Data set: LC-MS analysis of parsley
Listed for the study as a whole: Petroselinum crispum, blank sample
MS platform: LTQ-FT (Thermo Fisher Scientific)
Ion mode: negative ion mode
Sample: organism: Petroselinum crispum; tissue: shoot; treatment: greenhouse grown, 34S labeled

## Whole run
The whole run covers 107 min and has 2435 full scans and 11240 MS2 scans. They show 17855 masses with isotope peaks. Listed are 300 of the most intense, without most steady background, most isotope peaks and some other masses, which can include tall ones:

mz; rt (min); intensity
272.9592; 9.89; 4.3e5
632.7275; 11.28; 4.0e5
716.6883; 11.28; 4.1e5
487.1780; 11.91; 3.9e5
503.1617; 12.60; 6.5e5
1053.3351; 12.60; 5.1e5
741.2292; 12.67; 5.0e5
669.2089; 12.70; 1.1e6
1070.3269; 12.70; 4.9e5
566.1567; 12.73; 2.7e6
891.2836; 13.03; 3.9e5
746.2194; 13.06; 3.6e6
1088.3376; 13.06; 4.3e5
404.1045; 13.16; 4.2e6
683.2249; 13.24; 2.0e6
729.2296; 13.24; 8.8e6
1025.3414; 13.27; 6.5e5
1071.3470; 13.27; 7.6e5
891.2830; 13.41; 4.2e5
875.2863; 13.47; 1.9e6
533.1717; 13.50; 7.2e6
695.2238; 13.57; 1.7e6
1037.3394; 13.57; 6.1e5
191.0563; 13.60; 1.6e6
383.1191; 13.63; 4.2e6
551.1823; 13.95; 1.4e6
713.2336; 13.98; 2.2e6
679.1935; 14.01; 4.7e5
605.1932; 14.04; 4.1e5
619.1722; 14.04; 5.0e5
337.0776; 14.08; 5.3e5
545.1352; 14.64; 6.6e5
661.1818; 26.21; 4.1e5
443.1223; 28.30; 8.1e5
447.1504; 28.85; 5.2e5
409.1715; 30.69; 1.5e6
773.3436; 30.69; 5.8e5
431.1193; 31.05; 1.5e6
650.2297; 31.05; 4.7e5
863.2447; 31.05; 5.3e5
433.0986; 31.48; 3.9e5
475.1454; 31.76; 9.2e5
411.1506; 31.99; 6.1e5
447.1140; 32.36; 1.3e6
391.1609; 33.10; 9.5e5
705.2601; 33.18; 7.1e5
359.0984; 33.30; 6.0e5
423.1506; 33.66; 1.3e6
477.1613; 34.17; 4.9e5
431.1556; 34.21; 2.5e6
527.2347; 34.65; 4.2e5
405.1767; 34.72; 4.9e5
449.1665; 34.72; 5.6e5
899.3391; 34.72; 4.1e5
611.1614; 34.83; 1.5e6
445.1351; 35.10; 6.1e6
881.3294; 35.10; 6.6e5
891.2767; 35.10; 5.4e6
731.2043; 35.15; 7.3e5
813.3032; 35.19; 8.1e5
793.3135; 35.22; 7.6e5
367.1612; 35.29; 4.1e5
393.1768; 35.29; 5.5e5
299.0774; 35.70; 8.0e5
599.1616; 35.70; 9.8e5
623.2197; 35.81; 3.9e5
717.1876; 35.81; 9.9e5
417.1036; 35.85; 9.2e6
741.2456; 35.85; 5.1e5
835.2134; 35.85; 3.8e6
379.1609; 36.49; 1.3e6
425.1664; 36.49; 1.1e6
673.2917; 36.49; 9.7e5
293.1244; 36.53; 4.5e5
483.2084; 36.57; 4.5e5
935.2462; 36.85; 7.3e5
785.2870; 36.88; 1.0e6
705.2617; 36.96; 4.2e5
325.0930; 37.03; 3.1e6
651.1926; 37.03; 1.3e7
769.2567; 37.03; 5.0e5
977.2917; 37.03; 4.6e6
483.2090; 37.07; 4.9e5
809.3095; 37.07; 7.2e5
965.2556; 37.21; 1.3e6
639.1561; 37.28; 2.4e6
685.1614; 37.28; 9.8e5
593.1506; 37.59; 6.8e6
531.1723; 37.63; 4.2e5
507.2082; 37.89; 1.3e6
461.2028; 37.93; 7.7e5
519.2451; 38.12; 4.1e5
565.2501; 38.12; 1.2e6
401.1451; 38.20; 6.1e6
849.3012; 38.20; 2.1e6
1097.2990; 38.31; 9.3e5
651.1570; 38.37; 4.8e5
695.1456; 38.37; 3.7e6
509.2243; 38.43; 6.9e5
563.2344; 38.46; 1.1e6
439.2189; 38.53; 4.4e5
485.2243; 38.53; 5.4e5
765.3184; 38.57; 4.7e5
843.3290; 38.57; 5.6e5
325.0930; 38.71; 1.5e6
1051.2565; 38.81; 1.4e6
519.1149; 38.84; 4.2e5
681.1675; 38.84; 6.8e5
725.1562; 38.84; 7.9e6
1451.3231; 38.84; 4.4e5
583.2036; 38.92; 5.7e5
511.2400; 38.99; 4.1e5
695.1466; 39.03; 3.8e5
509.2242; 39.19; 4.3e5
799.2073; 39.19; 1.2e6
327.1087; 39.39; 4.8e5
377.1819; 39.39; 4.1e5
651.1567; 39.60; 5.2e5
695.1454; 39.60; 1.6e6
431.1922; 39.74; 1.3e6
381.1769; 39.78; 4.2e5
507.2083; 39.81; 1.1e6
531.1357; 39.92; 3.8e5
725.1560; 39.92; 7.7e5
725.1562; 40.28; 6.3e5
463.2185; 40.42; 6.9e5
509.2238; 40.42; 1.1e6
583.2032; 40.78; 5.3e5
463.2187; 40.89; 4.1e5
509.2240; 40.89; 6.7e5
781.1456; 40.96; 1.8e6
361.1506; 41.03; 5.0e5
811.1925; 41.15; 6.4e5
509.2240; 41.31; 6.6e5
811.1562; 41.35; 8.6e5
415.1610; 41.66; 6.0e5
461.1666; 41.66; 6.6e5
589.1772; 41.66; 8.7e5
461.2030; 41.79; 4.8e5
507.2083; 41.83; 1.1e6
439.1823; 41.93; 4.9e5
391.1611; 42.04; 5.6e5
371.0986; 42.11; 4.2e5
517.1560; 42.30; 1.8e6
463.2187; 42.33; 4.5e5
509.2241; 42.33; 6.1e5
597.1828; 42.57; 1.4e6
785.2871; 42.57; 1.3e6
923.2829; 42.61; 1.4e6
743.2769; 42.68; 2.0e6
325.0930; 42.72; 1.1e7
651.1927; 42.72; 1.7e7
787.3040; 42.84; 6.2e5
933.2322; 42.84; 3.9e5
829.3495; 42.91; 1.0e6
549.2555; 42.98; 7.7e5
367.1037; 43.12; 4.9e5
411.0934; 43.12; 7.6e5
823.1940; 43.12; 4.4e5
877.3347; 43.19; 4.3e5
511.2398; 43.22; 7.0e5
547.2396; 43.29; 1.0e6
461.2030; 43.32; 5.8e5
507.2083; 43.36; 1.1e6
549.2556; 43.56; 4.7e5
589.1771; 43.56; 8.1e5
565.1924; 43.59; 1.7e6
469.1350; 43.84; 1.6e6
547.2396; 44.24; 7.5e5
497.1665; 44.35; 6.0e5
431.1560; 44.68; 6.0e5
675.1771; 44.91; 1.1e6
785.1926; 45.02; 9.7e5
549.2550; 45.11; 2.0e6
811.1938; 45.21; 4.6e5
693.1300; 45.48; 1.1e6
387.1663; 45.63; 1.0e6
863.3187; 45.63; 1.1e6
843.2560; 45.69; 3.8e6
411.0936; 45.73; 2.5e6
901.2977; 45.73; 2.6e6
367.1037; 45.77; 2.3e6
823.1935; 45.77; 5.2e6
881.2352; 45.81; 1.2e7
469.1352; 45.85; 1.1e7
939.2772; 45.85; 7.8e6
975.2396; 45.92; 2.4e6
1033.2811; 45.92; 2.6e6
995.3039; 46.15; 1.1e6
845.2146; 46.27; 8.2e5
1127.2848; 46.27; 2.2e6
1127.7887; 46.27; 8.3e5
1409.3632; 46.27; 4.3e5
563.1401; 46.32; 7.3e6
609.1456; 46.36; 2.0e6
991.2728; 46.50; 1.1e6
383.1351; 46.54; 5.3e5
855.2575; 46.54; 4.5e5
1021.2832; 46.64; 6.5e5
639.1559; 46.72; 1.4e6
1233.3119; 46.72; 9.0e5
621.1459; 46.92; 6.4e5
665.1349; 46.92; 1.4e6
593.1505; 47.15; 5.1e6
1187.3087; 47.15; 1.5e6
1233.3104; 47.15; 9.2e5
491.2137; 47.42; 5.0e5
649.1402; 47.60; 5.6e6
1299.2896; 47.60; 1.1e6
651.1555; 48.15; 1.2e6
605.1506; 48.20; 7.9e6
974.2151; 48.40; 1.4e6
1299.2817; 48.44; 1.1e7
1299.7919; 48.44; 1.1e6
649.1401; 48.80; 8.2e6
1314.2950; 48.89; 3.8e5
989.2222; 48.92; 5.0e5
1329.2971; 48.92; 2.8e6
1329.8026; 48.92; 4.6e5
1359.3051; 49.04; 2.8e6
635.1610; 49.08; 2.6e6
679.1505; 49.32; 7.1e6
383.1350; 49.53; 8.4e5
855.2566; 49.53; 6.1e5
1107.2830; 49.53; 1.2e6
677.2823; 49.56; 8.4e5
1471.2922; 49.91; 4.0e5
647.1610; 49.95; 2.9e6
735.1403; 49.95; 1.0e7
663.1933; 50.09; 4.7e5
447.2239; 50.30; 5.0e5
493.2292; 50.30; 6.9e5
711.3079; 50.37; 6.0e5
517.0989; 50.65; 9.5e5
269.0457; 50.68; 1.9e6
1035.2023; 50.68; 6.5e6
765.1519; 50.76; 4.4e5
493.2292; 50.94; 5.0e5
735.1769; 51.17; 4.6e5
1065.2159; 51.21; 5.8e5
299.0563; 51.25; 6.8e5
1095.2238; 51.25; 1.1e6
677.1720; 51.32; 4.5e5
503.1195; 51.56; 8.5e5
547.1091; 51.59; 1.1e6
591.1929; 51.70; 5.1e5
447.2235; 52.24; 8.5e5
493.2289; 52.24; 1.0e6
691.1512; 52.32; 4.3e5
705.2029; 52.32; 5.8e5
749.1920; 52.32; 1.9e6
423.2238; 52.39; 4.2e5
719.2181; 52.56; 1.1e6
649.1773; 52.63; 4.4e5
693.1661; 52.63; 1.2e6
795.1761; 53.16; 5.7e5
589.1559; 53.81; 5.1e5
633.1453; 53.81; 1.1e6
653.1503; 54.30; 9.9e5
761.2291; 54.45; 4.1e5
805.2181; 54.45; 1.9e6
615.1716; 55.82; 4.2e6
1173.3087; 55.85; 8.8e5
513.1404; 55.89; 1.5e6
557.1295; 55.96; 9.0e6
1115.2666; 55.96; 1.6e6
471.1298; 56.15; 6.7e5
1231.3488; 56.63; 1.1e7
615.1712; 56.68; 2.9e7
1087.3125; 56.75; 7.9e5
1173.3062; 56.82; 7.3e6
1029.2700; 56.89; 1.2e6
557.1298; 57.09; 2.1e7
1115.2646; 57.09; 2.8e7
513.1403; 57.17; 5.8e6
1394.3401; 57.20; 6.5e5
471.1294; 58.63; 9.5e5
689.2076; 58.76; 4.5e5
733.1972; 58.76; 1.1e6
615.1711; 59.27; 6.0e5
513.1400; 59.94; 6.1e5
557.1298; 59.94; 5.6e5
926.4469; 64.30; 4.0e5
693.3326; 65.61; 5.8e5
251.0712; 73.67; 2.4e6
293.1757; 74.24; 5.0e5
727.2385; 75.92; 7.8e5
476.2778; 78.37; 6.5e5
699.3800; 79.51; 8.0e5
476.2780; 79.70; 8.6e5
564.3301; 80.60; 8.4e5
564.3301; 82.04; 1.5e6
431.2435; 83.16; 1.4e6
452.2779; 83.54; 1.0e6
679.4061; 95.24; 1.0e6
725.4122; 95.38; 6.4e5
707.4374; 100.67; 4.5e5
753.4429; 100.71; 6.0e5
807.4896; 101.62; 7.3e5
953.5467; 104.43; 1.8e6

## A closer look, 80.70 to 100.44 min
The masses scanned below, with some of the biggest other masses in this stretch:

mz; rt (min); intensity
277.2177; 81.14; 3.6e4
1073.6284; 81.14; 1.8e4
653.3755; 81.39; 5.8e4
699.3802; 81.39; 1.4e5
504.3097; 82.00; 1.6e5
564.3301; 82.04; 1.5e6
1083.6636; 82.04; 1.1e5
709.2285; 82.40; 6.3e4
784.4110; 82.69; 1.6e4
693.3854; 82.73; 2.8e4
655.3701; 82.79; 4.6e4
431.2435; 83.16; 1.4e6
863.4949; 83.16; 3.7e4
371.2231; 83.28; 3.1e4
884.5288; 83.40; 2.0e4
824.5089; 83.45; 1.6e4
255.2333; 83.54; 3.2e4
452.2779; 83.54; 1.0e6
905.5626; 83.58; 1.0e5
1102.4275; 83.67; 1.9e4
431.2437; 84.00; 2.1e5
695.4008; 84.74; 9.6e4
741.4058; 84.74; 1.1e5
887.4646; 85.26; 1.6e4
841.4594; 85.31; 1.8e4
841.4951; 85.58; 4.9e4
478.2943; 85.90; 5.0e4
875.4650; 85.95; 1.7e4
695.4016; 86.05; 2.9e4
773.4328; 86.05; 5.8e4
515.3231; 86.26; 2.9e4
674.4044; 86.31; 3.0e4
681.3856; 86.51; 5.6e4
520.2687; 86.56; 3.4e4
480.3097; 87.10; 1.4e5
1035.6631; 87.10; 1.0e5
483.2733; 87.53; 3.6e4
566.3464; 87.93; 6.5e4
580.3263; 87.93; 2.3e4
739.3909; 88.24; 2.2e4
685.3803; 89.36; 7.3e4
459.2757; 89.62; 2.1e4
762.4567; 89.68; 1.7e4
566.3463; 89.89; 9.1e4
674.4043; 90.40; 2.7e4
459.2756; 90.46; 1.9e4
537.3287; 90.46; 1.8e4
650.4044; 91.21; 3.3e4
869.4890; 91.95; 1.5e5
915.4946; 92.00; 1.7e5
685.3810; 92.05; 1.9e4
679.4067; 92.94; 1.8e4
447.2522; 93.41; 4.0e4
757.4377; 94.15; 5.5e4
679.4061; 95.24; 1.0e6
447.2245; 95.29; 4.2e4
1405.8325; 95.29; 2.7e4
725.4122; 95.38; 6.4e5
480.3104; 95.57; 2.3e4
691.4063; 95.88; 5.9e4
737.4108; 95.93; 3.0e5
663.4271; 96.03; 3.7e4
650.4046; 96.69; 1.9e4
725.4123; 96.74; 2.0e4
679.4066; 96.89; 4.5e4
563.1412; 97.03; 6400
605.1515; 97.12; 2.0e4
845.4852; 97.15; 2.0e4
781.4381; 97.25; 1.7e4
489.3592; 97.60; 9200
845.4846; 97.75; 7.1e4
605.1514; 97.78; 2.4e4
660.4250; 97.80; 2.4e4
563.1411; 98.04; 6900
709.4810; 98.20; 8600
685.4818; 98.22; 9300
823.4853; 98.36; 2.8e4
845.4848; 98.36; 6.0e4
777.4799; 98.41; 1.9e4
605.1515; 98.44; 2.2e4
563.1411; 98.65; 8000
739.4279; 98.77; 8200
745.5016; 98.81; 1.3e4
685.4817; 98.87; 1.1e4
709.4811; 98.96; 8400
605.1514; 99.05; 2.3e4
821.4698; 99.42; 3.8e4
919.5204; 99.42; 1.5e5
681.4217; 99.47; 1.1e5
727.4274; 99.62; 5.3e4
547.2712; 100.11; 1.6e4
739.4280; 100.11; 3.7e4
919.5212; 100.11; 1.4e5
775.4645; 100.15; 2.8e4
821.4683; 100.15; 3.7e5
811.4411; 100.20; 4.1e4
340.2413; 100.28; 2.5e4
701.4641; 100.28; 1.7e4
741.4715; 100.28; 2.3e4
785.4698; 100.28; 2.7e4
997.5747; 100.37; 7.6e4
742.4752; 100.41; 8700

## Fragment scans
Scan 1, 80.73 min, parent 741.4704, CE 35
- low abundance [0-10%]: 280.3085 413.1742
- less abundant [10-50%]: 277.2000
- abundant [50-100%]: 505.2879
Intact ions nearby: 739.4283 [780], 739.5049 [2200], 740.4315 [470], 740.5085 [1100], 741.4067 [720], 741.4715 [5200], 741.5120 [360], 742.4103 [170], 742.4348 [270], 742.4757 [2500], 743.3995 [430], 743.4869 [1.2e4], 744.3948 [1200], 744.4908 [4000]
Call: No annotation.

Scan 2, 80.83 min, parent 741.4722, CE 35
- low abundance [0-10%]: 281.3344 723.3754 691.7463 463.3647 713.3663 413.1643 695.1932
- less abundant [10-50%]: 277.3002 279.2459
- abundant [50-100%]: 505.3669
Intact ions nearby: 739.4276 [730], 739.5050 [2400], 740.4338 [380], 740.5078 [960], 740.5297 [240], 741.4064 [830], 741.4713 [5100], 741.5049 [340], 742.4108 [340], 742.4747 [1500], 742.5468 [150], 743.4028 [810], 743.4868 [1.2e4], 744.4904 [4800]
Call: Candidate ion formulas, none certain: C39H71N2O7P2-, score 0.09.

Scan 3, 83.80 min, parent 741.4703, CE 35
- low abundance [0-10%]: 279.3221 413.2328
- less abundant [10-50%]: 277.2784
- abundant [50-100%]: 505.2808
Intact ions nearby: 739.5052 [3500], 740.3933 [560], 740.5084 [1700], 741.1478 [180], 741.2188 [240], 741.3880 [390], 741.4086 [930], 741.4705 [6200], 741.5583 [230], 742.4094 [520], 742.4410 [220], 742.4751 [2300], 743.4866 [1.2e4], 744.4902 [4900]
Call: Candidate ion formulas, none certain: C42H65N2O9-, score 0.12.

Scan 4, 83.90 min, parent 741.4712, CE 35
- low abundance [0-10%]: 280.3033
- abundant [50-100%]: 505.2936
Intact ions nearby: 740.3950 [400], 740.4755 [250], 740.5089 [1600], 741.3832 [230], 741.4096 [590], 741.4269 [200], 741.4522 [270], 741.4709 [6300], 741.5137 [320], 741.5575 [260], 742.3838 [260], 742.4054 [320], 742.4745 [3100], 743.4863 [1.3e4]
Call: A weak lead: PA 36:4, C39H69O8P, [M+HCOO]-. Estimated probability 0.52.
Peak formulas, by exact mass:
- 505.2936 = C25H46O8P-

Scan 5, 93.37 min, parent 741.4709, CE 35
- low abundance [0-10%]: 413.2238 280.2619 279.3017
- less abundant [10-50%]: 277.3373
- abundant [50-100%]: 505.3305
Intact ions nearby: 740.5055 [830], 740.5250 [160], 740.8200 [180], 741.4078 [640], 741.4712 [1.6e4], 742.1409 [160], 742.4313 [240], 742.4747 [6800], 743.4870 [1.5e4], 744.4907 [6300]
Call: Unassigned.

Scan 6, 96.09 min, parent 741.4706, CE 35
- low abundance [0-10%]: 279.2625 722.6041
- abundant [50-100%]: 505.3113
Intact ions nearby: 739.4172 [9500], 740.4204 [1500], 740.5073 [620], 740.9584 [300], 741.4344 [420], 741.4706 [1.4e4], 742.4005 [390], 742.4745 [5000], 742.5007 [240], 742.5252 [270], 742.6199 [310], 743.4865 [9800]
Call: Best ion formula, uncertain: C40H70O10P-.

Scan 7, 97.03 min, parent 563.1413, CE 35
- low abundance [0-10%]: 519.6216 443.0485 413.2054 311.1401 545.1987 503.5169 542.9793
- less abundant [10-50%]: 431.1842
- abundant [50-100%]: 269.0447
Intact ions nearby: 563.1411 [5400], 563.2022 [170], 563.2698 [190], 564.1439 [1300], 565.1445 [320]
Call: Tentatively Apiin, O=c1cc(-c2ccc(O)cc2)oc2cc(OC3OC(CO)C(O)C(O)C3OC3OCC(O)(CO)C3O)cc(O)c12 or a related isomer (C26H28O14, [M-H]-). A better scan would help confirm this. Estimated probability 0.57.
Peak formulas, by exact mass:
- 269.0447 = C15H9O5-
- 443.0485 = C17H15O14- loss of C9H12
Candidates for C26H28O14 [M-H]-, with the chance of each:
- Apiin, O=c1cc(-c2ccc(O)cc2)oc2cc(OC3OC(CO)C(O)C(O)C3OC3OCC(O)(CO)C3O)cc(O)c12: 16%
- something else: 84%

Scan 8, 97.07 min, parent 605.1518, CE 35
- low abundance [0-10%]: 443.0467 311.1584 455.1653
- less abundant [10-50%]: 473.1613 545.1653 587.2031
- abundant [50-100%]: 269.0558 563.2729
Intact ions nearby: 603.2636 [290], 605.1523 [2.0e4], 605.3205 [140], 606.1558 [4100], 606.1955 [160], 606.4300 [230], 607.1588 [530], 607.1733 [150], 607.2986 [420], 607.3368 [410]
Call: Best ion formula, uncertain: C28H29O15-. A better scan would help confirm this. Some main peaks are unassigned, so the spectrum may be mixed.

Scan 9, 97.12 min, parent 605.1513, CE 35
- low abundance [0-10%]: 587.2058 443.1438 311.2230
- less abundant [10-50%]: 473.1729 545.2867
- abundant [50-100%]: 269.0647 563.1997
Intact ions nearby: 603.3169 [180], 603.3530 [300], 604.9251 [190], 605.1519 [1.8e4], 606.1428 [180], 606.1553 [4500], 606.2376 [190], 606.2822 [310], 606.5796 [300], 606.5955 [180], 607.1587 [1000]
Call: Best ion formula, uncertain: C28H29O15-. A better scan would help confirm this. Some main peaks are unassigned, so the spectrum may be mixed.

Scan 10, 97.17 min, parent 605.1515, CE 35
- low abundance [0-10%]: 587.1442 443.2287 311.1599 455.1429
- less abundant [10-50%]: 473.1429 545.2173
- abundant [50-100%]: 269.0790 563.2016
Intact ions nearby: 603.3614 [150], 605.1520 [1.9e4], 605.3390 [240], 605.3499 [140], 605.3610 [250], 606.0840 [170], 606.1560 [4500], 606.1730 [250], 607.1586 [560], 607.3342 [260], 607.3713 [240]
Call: Best ion formula, uncertain: C28H29O15-. Some main peaks are unassigned, so the spectrum may be mixed.

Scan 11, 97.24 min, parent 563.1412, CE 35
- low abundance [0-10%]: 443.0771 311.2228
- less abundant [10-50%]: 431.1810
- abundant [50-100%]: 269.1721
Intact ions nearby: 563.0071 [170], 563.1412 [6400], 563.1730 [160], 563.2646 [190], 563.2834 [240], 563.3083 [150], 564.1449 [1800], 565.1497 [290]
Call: Ion formula C26H27O14-; adduct and structure open. A better scan would help confirm this. Some main peaks are unassigned, so the spectrum may be mixed.

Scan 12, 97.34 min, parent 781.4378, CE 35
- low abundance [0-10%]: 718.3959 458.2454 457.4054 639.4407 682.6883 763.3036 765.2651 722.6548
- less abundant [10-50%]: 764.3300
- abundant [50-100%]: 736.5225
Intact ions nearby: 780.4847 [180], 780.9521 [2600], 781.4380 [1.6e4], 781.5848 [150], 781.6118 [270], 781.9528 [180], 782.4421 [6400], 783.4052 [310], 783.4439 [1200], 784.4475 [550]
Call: Best ion formula, uncertain: C41H65O14-. A better scan would help confirm this. Some main peaks are unassigned, so the spectrum may be mixed.

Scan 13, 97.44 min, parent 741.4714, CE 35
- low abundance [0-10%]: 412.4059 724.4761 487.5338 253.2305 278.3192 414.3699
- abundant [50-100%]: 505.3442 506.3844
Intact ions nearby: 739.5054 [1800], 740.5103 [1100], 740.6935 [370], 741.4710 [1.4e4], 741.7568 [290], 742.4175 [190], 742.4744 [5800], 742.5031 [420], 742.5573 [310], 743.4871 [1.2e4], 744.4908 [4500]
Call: Candidate ion formulas, none certain: C40H70O10P-, score 0.79. Top candidate: [M-H]- of C40H71O10P.

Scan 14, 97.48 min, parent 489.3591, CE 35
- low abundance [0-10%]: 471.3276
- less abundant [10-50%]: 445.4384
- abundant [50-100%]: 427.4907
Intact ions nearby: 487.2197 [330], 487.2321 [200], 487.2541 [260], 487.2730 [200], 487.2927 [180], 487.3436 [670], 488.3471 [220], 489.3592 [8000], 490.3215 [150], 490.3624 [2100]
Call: Best ion formula, uncertain: C30H49O5-. A better scan would help confirm this. Some main peaks are unassigned, so the spectrum may be mixed.

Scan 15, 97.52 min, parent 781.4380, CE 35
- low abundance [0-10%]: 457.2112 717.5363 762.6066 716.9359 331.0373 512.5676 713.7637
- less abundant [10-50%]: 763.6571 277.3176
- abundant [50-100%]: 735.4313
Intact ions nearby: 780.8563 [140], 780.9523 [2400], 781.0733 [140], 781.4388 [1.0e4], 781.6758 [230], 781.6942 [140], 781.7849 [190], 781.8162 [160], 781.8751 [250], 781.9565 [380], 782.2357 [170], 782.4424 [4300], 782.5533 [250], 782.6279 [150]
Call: Best ion formula, uncertain: C41H65O14-. Estimated probability 0.88.
Peak formulas, by exact mass:
- 735.4313 = C40H63O12- loss of CH2O2

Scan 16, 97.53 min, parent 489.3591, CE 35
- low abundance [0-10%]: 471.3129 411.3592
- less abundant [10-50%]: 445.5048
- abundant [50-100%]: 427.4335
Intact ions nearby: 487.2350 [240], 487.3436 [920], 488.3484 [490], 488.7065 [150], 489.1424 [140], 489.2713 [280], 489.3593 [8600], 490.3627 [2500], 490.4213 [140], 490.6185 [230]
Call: Best ion formula, uncertain: C30H49O5-. A better scan would help confirm this. Some main peaks are unassigned, so the spectrum may be mixed.

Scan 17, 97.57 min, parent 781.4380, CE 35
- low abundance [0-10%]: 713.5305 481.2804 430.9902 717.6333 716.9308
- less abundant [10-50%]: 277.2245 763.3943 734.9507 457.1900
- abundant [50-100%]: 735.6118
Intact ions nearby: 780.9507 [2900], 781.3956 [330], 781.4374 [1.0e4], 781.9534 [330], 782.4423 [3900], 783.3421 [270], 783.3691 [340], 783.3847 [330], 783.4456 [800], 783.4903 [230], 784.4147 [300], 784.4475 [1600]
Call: Best ion formula, uncertain: C41H65O14-. A better scan would help confirm this. Some main peaks are unassigned, so the spectrum may be mixed.

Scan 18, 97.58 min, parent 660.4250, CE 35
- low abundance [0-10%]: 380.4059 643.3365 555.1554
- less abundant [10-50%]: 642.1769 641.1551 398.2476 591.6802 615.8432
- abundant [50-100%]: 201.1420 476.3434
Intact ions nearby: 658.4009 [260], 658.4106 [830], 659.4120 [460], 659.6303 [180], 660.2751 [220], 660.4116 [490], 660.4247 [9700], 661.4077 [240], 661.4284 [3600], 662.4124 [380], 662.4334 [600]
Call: Candidate ion formulas, none certain: C34H63NO9P-, score 0.62. Top candidate: [M-H]- of C34H64NO9P.

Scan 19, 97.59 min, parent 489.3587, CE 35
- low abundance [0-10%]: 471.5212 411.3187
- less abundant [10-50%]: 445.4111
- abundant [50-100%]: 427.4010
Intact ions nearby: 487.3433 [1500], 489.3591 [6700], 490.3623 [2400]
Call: Best ion formula, uncertain: C30H49O5-. A better scan would help confirm this. Some main peaks are unassigned, so the spectrum may be mixed.

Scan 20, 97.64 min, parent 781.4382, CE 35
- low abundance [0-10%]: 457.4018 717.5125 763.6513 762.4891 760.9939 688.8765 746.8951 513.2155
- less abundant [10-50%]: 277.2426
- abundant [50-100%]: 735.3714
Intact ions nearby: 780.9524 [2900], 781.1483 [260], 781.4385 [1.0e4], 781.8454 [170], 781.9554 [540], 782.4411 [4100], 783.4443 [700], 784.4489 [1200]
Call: Best ion formula, uncertain: C41H65O14-. A better scan would help confirm this. Some main peaks are unassigned, so the spectrum may be mixed.

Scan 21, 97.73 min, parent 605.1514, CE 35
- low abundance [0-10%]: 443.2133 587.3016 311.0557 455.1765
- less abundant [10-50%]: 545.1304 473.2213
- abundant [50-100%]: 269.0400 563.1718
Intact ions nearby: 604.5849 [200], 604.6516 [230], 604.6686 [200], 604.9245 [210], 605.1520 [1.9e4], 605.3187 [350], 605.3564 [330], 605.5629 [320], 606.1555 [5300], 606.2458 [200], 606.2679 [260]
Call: Best ion formula, uncertain: C28H29O15-. Estimated probability 0.62.
Peak formulas, by exact mass:
- 311.0557 = C17H11O6-
- 545.1304 = C26H25O13- loss of C2H4O2
Candidates for C28H30O15 [M-H]-, with the chance of each:
- CC(=O)OCC1OC(Oc2cc3c(c(O)c2C)C(=O)c2ccc(O)cc2C3=O)C(OC2OCC(O)C(O)C2O)C(O)C1O: 17%
- CC(=O)OC1C(Oc2cc(O)c3c(=O)cc(-c4ccc(O)cc4)oc3c2)OC(COC2OCC(O)(CO)C2O)C(O)C1O: 8%
- CC(=O)Oc1cc(OC2OC(CO)C(OC3OCC(O)(CO)C3O)C(O)C2O)cc2oc(-c3ccc(O)cc3)cc(=O)c12: 6%
- something else: 69%

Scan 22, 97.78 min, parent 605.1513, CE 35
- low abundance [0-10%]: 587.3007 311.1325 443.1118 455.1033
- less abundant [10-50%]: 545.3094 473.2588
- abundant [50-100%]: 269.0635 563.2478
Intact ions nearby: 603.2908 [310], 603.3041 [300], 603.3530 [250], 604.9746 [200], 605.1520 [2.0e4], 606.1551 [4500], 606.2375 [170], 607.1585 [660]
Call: Best ion formula, uncertain: C28H29O15-. A better scan would help confirm this. Some main peaks are unassigned, so the spectrum may be mixed.

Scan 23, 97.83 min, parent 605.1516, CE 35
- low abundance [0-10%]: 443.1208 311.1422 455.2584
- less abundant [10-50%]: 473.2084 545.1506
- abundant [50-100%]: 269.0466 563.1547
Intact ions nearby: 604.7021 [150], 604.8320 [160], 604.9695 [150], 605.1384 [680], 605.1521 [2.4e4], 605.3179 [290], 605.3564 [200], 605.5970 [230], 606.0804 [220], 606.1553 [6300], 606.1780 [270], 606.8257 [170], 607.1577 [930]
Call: Best ion formula, uncertain: C28H29O15-.

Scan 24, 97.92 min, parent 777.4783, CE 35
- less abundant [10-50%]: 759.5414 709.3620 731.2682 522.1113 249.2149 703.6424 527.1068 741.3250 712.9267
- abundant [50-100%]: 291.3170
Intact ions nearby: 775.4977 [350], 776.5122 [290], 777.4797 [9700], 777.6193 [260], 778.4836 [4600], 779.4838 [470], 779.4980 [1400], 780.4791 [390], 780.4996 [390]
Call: Best ion formula, uncertain: C43H69O12-. Some main peaks are unassigned, so the spectrum may be mixed.

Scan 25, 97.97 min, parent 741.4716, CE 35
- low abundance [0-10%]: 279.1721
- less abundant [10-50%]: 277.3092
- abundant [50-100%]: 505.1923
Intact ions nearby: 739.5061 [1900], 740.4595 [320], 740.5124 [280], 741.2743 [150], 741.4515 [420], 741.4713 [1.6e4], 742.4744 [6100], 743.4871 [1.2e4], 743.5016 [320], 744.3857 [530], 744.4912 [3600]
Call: Best ion formula, uncertain: C40H70O10P-. A better scan would help confirm this. Some main peaks are unassigned, so the spectrum may be mixed.

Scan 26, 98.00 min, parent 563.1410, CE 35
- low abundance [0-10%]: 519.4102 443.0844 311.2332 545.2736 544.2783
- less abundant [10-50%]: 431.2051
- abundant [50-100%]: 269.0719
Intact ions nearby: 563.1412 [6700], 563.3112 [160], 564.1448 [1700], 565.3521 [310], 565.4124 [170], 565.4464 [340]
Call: Ion formula C26H27O14-; adduct and structure open. A better scan would help confirm this. Some main peaks are unassigned, so the spectrum may be mixed.

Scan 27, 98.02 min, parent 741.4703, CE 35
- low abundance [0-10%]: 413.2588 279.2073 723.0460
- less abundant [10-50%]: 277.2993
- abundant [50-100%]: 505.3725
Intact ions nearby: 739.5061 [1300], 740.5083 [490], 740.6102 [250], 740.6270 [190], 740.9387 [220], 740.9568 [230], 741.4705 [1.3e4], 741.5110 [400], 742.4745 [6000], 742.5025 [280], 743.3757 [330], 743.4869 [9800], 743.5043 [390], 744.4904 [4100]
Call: Best ion formula, uncertain: C40H70O10P-. A better scan would help confirm this.

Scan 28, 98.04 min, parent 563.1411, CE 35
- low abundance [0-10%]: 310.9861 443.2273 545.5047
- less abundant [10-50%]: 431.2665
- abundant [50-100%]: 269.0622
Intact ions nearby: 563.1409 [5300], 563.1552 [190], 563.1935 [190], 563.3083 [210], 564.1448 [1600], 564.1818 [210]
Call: Ion formula C26H27O14-; adduct and structure open. A better scan would help confirm this.

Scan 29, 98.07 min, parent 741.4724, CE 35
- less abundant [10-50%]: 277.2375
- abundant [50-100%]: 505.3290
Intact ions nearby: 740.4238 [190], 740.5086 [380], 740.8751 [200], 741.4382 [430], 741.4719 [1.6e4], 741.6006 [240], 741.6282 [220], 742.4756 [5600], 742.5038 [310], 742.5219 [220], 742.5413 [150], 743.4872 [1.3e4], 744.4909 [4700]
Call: Best ion formula, uncertain: C40H70O10P-.
Peak formulas, by exact mass:
- 277.2375 = C15H33O4-
- 505.3290 = C26H50O7P-

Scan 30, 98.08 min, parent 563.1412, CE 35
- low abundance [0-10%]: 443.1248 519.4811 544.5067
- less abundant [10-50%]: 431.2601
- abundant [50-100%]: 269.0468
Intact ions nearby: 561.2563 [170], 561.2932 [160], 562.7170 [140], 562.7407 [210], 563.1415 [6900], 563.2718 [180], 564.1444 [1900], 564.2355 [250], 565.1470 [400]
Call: Likely formula C26H28O14 ([M-H]-, ion C26H27O14-). Estimated probability 0.97.
Peak formulas, by exact mass:
- 269.0468 = C15H9O5-
Candidates for C26H28O14 [M-H]-, with the chance of each:
- Apiin, O=c1cc(-c2ccc(O)cc2)oc2cc(OC3OC(CO)C(O)C(O)C3OC3OCC(O)(CO)C3O)cc(O)c12: 20%
- 7-O-[beta-arabinopyranosyl-(1->6)-glucosyl]apigenin, O=c1cc(-c2ccc(O)cc2)oc2cc(OC3OC(COC4OCC(O)C(O)C4O)C(O)C(O)C3O)cc(O)c12: 3%
- something else: 77%

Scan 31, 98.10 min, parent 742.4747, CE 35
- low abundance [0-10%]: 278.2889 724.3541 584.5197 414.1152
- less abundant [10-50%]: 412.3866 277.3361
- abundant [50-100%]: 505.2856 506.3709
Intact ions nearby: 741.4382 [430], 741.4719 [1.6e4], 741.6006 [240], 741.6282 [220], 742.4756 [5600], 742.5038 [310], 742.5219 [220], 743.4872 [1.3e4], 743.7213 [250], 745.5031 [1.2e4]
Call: Best ion formula, uncertain: C40H70O10P-. What was isolated is the M+1 isotope of that ion.

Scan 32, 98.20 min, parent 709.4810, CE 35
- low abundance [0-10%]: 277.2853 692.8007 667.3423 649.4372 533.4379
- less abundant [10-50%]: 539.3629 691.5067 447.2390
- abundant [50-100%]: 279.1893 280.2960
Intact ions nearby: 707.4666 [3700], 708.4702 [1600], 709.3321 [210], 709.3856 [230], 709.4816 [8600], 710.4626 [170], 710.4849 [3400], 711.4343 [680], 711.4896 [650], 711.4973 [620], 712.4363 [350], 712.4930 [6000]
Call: Best ion formula, uncertain: C40H70O8P-. Estimated probability 0.54.
Peak formulas, by exact mass:
- 533.4379 = C37H57O2-

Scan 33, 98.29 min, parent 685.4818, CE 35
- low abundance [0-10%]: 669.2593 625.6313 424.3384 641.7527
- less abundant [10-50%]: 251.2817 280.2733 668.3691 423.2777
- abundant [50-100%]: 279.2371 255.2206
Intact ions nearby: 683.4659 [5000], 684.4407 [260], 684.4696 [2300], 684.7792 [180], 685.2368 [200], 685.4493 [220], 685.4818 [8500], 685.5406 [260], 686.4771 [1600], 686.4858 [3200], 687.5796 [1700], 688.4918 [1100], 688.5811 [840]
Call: Ion formula C38H70O8P-; adduct and structure open. A better scan would help confirm this. Some main peaks are unassigned, so the spectrum may be mixed.

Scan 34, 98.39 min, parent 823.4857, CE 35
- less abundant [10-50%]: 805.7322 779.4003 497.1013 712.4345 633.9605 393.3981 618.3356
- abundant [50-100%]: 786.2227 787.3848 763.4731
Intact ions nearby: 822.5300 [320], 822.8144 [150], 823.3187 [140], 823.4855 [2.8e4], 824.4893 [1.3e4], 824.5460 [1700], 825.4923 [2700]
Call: Best ion formula, uncertain: C44H71O14-. Some main peaks are unassigned, so the spectrum may be mixed.

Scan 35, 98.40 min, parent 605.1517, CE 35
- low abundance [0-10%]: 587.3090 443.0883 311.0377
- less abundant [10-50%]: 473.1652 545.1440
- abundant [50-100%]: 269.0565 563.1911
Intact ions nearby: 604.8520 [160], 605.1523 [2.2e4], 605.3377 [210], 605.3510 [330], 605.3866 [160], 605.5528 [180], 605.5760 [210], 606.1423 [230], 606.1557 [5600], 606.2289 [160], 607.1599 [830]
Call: Best ion formula, uncertain: C28H29O15-. A better scan would help confirm this. Some main peaks are unassigned, so the spectrum may be mixed.

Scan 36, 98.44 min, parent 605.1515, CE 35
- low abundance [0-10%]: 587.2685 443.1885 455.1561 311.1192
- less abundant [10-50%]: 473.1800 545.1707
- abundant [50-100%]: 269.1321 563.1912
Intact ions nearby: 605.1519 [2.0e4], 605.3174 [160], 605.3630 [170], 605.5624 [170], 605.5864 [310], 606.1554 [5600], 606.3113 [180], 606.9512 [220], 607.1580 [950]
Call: Best ion formula, uncertain: C28H29O15-. A better scan would help confirm this.

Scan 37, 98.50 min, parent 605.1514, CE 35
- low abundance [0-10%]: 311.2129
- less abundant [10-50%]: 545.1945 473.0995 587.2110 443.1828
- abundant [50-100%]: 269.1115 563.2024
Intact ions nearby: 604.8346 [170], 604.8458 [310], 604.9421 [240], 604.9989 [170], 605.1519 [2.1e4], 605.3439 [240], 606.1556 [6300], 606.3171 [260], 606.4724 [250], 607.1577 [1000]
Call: Best ion formula, uncertain: C28H29O15-. A better scan would help confirm this. Some main peaks are unassigned, so the spectrum may be mixed.

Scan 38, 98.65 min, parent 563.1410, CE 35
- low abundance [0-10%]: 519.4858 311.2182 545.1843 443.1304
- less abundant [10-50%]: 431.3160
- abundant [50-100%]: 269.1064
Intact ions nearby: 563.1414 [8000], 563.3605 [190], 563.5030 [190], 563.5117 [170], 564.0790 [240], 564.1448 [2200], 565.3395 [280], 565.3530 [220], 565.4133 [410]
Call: Ion formula C26H27O14-; adduct and structure open. A better scan would help confirm this. Some main peaks are unassigned, so the spectrum may be mixed.

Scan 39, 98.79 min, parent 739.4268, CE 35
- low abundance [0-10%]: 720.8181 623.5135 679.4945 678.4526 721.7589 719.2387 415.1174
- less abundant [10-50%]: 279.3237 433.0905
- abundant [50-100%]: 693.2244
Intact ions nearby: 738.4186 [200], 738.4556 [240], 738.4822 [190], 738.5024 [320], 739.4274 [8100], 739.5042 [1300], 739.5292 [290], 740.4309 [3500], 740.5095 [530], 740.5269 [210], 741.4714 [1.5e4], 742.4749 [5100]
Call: Best ion formula, uncertain: C39H63O13-. Some main peaks are unassigned, so the spectrum may be mixed.

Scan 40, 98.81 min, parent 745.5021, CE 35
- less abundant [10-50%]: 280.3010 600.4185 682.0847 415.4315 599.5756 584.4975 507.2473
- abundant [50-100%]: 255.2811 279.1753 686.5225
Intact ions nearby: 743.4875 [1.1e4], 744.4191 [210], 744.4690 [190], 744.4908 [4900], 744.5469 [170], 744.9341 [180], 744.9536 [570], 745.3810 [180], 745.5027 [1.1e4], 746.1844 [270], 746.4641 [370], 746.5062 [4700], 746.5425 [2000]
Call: Best ion formula, uncertain: C40H74O10P-. Another ion of the same compound would help confirm this. Some main peaks are unassigned, so the spectrum may be mixed.

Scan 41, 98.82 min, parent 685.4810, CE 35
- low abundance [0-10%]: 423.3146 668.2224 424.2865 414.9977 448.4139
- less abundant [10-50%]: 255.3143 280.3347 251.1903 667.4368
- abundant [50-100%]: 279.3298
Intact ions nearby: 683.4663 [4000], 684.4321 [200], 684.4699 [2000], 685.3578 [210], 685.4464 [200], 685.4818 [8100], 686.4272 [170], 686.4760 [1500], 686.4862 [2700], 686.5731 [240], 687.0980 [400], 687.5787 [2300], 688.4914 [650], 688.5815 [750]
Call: Best ion formula, uncertain: C38H70O8P-. A better scan would help confirm this. Some main peaks are unassigned, so the spectrum may be mixed.

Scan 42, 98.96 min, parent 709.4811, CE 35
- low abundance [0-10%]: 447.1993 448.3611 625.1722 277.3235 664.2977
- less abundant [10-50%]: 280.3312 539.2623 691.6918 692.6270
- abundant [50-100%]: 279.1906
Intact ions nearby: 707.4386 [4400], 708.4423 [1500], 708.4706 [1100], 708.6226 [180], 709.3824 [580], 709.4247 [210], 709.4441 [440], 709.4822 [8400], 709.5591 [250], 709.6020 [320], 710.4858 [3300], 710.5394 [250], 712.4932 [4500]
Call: Best ion formula, uncertain: C40H70O8P-. A better scan would help confirm this.

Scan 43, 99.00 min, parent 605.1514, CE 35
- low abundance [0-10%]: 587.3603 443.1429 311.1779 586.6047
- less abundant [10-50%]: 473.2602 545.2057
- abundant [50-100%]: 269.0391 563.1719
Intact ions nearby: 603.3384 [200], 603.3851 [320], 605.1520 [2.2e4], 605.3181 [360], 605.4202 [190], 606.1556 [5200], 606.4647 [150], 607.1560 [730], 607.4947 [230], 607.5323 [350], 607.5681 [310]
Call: Best ion formula, uncertain: C28H29O15-. A better scan would help confirm this. Some main peaks are unassigned, so the spectrum may be mixed.

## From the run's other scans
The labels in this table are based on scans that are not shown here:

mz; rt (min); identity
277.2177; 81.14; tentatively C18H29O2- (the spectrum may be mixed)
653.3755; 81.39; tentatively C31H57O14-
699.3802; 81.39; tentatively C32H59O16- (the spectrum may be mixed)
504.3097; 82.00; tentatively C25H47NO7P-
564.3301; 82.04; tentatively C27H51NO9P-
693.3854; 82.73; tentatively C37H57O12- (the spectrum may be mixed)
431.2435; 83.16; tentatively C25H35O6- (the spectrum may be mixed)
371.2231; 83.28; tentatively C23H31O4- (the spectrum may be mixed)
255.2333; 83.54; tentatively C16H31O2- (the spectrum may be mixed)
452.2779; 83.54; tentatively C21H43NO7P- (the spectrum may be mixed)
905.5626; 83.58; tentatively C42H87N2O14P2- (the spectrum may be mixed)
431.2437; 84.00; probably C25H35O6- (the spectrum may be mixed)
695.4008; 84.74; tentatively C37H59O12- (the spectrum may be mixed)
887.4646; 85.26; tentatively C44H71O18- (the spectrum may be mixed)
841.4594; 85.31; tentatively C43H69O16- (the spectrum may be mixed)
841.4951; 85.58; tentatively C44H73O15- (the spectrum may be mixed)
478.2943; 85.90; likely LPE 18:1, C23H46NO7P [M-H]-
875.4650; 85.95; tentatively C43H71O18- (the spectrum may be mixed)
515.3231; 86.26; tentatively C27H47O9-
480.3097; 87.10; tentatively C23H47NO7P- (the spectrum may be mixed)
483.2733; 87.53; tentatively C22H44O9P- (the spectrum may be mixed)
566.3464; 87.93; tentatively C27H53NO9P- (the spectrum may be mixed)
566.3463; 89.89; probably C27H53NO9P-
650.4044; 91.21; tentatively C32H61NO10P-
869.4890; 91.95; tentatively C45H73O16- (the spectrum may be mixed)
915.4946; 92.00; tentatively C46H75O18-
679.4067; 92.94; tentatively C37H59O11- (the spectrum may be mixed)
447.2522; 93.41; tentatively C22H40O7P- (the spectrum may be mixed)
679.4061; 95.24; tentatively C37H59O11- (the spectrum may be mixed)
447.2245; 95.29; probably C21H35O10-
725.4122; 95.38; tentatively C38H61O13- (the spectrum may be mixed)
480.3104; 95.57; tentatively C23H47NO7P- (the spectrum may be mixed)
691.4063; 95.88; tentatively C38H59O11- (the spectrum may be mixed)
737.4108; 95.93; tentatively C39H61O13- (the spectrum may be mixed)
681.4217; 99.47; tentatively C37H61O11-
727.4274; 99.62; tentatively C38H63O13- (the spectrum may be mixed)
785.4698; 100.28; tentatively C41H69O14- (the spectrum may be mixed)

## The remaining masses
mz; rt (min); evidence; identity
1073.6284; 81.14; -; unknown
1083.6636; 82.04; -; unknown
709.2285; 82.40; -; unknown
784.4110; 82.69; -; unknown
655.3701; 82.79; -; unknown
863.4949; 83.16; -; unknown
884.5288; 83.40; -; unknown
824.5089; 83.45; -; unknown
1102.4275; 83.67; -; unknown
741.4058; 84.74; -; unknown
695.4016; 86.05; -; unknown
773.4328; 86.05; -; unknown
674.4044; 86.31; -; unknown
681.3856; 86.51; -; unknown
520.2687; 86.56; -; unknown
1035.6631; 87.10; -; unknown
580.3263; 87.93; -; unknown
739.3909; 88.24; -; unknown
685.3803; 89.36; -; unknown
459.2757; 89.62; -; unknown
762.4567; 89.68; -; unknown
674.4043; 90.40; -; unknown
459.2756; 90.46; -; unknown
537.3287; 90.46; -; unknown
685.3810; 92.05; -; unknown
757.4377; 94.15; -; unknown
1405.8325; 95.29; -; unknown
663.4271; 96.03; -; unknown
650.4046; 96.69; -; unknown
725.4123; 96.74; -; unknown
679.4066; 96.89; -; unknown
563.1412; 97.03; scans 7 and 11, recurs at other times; tentatively Apiin or an isomer, C26H28O14 [M-H]- (perhaps background, or a peak's tail)
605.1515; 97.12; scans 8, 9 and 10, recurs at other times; tentatively C28H29O15- (the spectrum may be mixed) (perhaps background, or a peak's tail)
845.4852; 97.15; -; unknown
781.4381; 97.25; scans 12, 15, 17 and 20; tentatively C41H65O14- (the spectrum may be mixed)
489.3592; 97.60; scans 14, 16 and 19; tentatively C30H49O5- (the spectrum may be mixed)
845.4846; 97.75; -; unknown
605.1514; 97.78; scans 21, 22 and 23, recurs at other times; tentatively C28H29O15- (perhaps background, or a peak's tail)
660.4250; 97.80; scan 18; unknown
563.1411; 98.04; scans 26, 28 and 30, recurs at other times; probably C26H28O14 [M-H]- (perhaps background, or a peak's tail)
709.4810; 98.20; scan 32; tentatively C40H70O8P-
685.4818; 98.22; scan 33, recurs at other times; probably C38H70O8P- (the spectrum may be mixed) (perhaps background, or a peak's tail)
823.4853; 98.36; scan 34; tentatively C44H71O14- (the spectrum may be mixed)
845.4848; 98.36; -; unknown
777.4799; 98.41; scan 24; tentatively C43H69O12- (the spectrum may be mixed)
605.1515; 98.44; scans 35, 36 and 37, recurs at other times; tentatively C28H29O15- (the spectrum may be mixed) (perhaps background, or a peak's tail)
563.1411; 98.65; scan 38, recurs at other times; probably C26H27O14- (the spectrum may be mixed) (perhaps background, or a peak's tail)
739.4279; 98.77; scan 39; tentatively C39H63O13- (the spectrum may be mixed)
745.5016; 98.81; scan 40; tentatively C40H74O10P- (the spectrum may be mixed)
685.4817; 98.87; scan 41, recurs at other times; tentatively C38H70O8P- (the spectrum may be mixed) (perhaps background, or a peak's tail)
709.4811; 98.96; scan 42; tentatively C40H70O8P-
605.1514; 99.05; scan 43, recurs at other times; tentatively C28H29O15- (the spectrum may be mixed) (perhaps background, or a peak's tail)
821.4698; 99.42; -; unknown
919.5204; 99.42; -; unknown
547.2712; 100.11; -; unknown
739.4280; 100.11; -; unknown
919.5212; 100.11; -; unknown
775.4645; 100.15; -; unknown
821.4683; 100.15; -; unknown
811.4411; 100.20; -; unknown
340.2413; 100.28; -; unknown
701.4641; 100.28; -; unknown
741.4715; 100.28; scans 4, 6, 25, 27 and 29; tentatively PA 36:4, C39H69O8P [M+HCOO]-
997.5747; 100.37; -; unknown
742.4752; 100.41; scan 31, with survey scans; probably an isotope peak of 741.4715